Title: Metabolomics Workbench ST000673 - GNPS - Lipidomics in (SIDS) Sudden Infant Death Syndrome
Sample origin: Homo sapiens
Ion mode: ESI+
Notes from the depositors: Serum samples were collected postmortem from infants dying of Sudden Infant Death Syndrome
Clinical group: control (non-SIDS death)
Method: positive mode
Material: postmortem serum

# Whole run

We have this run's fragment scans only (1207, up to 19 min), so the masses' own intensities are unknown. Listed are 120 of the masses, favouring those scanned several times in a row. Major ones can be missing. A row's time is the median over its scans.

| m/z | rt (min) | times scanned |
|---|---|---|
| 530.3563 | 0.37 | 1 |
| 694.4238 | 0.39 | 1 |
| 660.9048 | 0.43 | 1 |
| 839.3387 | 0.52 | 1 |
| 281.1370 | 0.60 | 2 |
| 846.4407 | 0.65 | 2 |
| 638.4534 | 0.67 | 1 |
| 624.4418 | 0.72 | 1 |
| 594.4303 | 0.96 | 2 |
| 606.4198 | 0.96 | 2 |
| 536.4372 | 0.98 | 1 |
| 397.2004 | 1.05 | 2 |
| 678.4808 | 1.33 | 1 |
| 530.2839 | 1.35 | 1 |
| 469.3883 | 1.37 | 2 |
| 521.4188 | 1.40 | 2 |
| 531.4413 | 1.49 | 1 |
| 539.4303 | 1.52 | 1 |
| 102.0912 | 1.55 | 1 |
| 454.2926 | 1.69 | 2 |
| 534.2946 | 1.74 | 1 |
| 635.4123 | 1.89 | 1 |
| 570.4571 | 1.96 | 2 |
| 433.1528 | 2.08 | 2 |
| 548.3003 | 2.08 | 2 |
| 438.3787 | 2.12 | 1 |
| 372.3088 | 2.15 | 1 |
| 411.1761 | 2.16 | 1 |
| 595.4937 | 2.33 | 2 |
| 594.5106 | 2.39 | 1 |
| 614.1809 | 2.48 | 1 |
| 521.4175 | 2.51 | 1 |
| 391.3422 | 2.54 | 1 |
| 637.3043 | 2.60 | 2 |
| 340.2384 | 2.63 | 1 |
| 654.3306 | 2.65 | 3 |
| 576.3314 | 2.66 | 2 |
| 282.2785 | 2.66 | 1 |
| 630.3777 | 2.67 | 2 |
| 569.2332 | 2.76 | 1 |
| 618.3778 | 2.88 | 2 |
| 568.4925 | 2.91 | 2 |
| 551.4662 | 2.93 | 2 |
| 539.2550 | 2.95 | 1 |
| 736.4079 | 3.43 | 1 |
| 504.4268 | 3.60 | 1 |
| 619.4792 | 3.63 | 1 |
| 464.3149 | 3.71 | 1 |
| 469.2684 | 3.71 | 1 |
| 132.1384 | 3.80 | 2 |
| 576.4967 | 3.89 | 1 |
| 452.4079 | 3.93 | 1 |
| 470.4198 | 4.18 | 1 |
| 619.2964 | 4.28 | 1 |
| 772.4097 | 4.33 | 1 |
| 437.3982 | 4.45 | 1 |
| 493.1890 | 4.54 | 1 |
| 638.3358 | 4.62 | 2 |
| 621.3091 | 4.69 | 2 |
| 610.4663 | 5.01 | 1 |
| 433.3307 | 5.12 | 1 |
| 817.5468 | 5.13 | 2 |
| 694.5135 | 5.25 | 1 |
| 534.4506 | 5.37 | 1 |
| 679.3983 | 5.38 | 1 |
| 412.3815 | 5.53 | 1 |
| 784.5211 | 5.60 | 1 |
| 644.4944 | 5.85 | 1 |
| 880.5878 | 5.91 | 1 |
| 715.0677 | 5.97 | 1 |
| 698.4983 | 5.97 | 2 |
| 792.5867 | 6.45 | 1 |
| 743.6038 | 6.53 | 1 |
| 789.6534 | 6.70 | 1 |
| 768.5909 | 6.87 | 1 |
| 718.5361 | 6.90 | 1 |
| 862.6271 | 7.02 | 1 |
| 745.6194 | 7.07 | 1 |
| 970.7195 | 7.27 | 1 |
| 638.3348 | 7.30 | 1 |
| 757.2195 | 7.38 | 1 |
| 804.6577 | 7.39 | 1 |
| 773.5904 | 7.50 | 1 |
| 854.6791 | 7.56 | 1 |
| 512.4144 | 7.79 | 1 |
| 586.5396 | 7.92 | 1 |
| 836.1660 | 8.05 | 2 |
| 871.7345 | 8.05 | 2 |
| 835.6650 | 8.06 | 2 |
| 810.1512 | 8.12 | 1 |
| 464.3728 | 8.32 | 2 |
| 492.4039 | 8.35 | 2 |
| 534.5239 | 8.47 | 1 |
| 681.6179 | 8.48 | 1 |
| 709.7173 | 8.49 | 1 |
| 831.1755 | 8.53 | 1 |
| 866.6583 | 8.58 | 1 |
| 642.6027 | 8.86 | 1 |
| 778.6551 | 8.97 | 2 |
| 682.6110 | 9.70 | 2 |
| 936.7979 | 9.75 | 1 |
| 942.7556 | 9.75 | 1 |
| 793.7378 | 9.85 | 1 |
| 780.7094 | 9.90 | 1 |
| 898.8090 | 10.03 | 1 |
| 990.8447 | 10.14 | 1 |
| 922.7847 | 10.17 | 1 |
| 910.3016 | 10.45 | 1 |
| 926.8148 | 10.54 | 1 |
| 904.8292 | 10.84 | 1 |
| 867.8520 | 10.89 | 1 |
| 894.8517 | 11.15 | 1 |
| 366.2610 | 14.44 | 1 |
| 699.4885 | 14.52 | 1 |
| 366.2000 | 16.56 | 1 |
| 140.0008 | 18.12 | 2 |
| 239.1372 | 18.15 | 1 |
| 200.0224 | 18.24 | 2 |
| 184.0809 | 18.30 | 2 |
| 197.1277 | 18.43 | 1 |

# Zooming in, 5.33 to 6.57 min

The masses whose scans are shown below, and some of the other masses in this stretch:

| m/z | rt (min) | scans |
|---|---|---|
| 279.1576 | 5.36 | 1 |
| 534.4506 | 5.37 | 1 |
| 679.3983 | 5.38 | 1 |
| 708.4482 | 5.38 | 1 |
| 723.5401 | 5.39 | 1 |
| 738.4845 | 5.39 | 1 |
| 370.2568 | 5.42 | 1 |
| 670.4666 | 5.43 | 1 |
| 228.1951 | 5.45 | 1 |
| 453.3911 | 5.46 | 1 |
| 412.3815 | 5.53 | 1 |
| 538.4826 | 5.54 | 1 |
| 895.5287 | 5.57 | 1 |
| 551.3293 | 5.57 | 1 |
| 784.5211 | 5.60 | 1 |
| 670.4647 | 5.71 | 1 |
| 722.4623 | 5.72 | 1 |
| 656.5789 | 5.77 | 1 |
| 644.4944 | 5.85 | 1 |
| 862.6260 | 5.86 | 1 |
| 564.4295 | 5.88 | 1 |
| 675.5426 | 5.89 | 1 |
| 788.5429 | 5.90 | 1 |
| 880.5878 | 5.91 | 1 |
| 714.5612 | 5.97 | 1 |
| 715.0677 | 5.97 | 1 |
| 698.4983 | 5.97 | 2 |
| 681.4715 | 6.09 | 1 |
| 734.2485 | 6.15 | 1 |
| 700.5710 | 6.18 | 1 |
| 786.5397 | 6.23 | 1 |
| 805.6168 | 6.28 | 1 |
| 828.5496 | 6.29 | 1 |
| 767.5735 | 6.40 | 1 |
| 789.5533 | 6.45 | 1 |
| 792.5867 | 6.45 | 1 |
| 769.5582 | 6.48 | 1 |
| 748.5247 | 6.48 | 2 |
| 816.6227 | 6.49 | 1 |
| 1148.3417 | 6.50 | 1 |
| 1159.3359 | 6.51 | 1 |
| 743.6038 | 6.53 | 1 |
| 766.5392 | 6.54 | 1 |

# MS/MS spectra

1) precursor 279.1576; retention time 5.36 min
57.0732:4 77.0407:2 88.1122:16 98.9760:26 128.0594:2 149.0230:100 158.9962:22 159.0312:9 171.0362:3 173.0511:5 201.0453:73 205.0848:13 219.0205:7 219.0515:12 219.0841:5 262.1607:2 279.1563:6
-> Likely calcium adduct ion: CaC10H27N2O4+. (p = 0.73)

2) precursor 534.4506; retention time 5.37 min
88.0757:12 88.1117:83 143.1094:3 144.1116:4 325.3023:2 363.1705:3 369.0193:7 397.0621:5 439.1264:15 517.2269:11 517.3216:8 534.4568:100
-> Ranked ion formulas (unconfirmed): C33H60NO4+ 0.15. Fragments with one fitting formula: 88.1117 C5H14N+, 88.0757 C4H10NO+.

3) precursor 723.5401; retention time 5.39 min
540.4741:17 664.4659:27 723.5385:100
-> A weak lead: SM 34:2;O2, C39H77N2O6P, [M+Na]+. (p = 0.56).
Annotated peaks: 540.4741 C34H63NNaO2+ loss of C5H14NO4P; 664.4659 C36H68NNaO6P+ loss of C3H9N; 723.5385 C39H77N2NaO6P+ (precursor)

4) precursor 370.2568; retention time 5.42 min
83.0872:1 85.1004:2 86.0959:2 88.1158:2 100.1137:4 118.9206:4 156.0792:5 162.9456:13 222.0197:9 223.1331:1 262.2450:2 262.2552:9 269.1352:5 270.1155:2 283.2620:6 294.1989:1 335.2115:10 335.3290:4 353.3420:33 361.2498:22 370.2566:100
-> Fragments with one fitting formula: 86.0959 C5H12N+, 85.1004 C6H13+.

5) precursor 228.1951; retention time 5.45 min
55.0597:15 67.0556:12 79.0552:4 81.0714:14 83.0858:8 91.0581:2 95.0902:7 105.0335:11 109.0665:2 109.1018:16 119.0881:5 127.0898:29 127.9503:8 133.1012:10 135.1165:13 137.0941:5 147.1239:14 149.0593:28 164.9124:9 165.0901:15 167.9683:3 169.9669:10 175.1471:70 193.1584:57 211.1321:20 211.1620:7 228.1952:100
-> Best ion formula, uncertain: C13H26NO2+. The call may need more than this one scan.

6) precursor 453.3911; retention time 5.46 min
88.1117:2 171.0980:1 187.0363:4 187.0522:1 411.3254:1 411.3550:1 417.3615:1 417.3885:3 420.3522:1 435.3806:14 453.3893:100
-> Losses from the precursor: H2O to 435.3806. Fragments with one fitting formula: 88.1117 C5H14N+.

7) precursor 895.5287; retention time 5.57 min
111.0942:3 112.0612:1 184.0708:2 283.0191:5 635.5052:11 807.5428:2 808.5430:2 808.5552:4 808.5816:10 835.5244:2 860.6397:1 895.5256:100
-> C46H81NaO13P+; most likely C46H81O13P as [M+Na]+. No structure assigned.

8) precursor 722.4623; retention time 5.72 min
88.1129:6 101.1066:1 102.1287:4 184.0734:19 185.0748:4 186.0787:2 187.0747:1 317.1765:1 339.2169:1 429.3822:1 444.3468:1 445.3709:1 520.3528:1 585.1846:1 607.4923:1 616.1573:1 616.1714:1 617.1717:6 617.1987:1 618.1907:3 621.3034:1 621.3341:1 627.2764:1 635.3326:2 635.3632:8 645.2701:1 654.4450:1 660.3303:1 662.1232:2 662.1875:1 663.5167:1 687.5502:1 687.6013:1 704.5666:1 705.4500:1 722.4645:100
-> Fragments with one fitting formula: 102.1287 C6H16N+, 101.1066 C5H13N2+, 88.1129 C5H14N+.

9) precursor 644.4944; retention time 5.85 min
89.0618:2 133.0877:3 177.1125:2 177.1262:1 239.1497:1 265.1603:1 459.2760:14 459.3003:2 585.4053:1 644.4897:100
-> Best ion formula, uncertain: C32H70NO11+. The call may need more than this one scan.

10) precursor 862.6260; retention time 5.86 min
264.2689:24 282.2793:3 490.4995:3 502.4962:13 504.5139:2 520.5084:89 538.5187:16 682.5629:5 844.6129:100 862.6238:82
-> Hex2Cer 18:1;O2/16:0, C46H87NO13, [M+H]+ (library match).
Annotated peaks: 264.2689 C18H34N+; 282.2793 C18H36NO+; 502.4962 C34H64NO+; 504.5139 C34H66NO+; 520.5084 C34H66NO2+; 538.5187 C34H68NO3+; 682.5629 C40H76NO7+ loss of C6H12O6; 844.6129 C46H86NO12+ loss of H2O; 862.6238 C46H88NO13+ (precursor)

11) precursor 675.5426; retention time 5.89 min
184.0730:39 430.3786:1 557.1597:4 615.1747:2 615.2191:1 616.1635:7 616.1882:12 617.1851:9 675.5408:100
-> SM 32:1;O2, C37H75N2O6P, [M+H]+; sphingomyelin by its class-specific fragments.
Annotated peaks: 184.0730 C5H15NO4P+; 675.5408 C37H76N2O6P+ (precursor)

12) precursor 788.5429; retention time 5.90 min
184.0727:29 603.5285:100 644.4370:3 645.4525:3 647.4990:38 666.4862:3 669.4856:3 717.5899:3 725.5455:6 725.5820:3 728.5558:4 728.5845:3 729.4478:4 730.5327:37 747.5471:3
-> C42H79NO10P+; most likely C42H78NO10P as [M+H]+. No structure assigned. (p = 0.96). Likely class: Glycerophospholipids.
Annotated peaks: 184.0727 C5H15NO4P+; 647.4990 C36H72O7P+ loss of C6H7NO3

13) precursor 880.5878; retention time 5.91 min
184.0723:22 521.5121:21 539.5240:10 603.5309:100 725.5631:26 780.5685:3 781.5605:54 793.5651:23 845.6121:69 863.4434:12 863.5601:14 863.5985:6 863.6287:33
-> Best ion formula, uncertain: C45H87NO13P+. A better scan would help confirm this. (p = 0.84).
Annotated peaks: 184.0723 C5H15NO4P+; 603.5309 C39H71O4+; 781.5605 C41H82O11P+ loss of C4H5NO2; 863.5601 C45H84O13P+ loss of NH3

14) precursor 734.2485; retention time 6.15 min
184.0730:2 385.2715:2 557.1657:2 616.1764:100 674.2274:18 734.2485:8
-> Ranked ion formulas (unconfirmed): C31H44NO19+ 0.14. Losses from the precursor: C2H4O2 to 674.2274.

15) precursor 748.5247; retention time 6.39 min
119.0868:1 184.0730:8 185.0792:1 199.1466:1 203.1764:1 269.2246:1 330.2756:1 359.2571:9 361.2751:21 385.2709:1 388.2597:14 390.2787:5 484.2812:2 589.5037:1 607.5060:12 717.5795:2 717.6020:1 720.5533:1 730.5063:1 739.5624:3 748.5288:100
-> The ion is C43H75NO7P+. (p = 1.00). Likely class: Glycerophospholipids.
Annotated peaks: 184.0730 C5H15NO4P+; 359.2571 C23H35O3+; 361.2751 C23H37O3+; 388.2597 C20H39NO4P+; 484.2812 C25H43NO6P+; 748.5288 C43H75NO7P+ (precursor)

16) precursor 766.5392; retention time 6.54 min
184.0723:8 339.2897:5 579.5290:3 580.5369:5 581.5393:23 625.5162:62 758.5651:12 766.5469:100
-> The ion is best explained as C43H77NO8P+.
Annotated peaks: 184.0723 C5H15NO4P+; 339.2897 C21H39O3+; 766.5469 C43H77NO8P+ (precursor)

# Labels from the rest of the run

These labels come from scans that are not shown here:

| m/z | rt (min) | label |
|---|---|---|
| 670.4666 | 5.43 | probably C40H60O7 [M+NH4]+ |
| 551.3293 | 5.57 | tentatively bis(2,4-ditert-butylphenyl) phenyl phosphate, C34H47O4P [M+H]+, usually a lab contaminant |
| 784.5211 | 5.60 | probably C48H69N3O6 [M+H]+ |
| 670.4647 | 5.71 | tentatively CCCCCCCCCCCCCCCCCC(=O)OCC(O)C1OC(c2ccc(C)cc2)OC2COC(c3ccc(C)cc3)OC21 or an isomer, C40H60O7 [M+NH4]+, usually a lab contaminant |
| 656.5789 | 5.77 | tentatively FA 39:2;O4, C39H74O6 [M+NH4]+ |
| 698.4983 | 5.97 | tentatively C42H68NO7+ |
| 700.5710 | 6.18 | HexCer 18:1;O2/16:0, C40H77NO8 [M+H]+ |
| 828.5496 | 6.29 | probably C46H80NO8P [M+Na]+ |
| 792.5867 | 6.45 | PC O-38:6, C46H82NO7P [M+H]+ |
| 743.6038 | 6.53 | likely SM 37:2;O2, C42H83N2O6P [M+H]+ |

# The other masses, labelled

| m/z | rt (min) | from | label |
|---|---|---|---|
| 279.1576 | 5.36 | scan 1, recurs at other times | probably a calcium adduct ion (perhaps background, or a peak's tail) |
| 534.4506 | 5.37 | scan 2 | not assigned |
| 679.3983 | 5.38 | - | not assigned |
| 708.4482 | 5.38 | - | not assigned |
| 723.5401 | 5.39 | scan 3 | tentatively SM 34:2;O2, C39H77N2O6P [M+Na]+ |
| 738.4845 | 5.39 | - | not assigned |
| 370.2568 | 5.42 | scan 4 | not assigned |
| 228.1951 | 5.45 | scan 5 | tentatively C13H26NO2+ |
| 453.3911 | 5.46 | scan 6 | not assigned |
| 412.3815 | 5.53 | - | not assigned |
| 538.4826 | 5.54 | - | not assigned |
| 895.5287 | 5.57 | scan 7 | probably C46H81O13P [M+Na]+ |
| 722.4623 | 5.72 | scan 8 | not assigned |
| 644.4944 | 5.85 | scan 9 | tentatively C32H70NO11+ |
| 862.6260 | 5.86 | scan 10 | putatively Hex2Cer 18:1;O2/16:0, C46H87NO13 [M+H]+ |
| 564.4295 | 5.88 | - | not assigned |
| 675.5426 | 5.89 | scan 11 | SM 32:1;O2, C37H75N2O6P [M+H]+ |
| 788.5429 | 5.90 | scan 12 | probably C42H78NO10P [M+H]+ |
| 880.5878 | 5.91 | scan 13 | tentatively C45H87NO13P+ |
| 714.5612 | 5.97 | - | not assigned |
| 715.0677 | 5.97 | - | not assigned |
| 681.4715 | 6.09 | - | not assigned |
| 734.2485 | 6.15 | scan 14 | not assigned |
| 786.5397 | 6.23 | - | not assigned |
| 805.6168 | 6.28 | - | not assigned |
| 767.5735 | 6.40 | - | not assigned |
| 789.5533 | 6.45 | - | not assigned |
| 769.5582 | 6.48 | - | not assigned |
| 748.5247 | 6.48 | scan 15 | C43H75NO7P+ |
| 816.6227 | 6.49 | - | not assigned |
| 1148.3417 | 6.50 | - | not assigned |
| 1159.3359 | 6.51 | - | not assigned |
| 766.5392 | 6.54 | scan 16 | C43H77NO8P+ |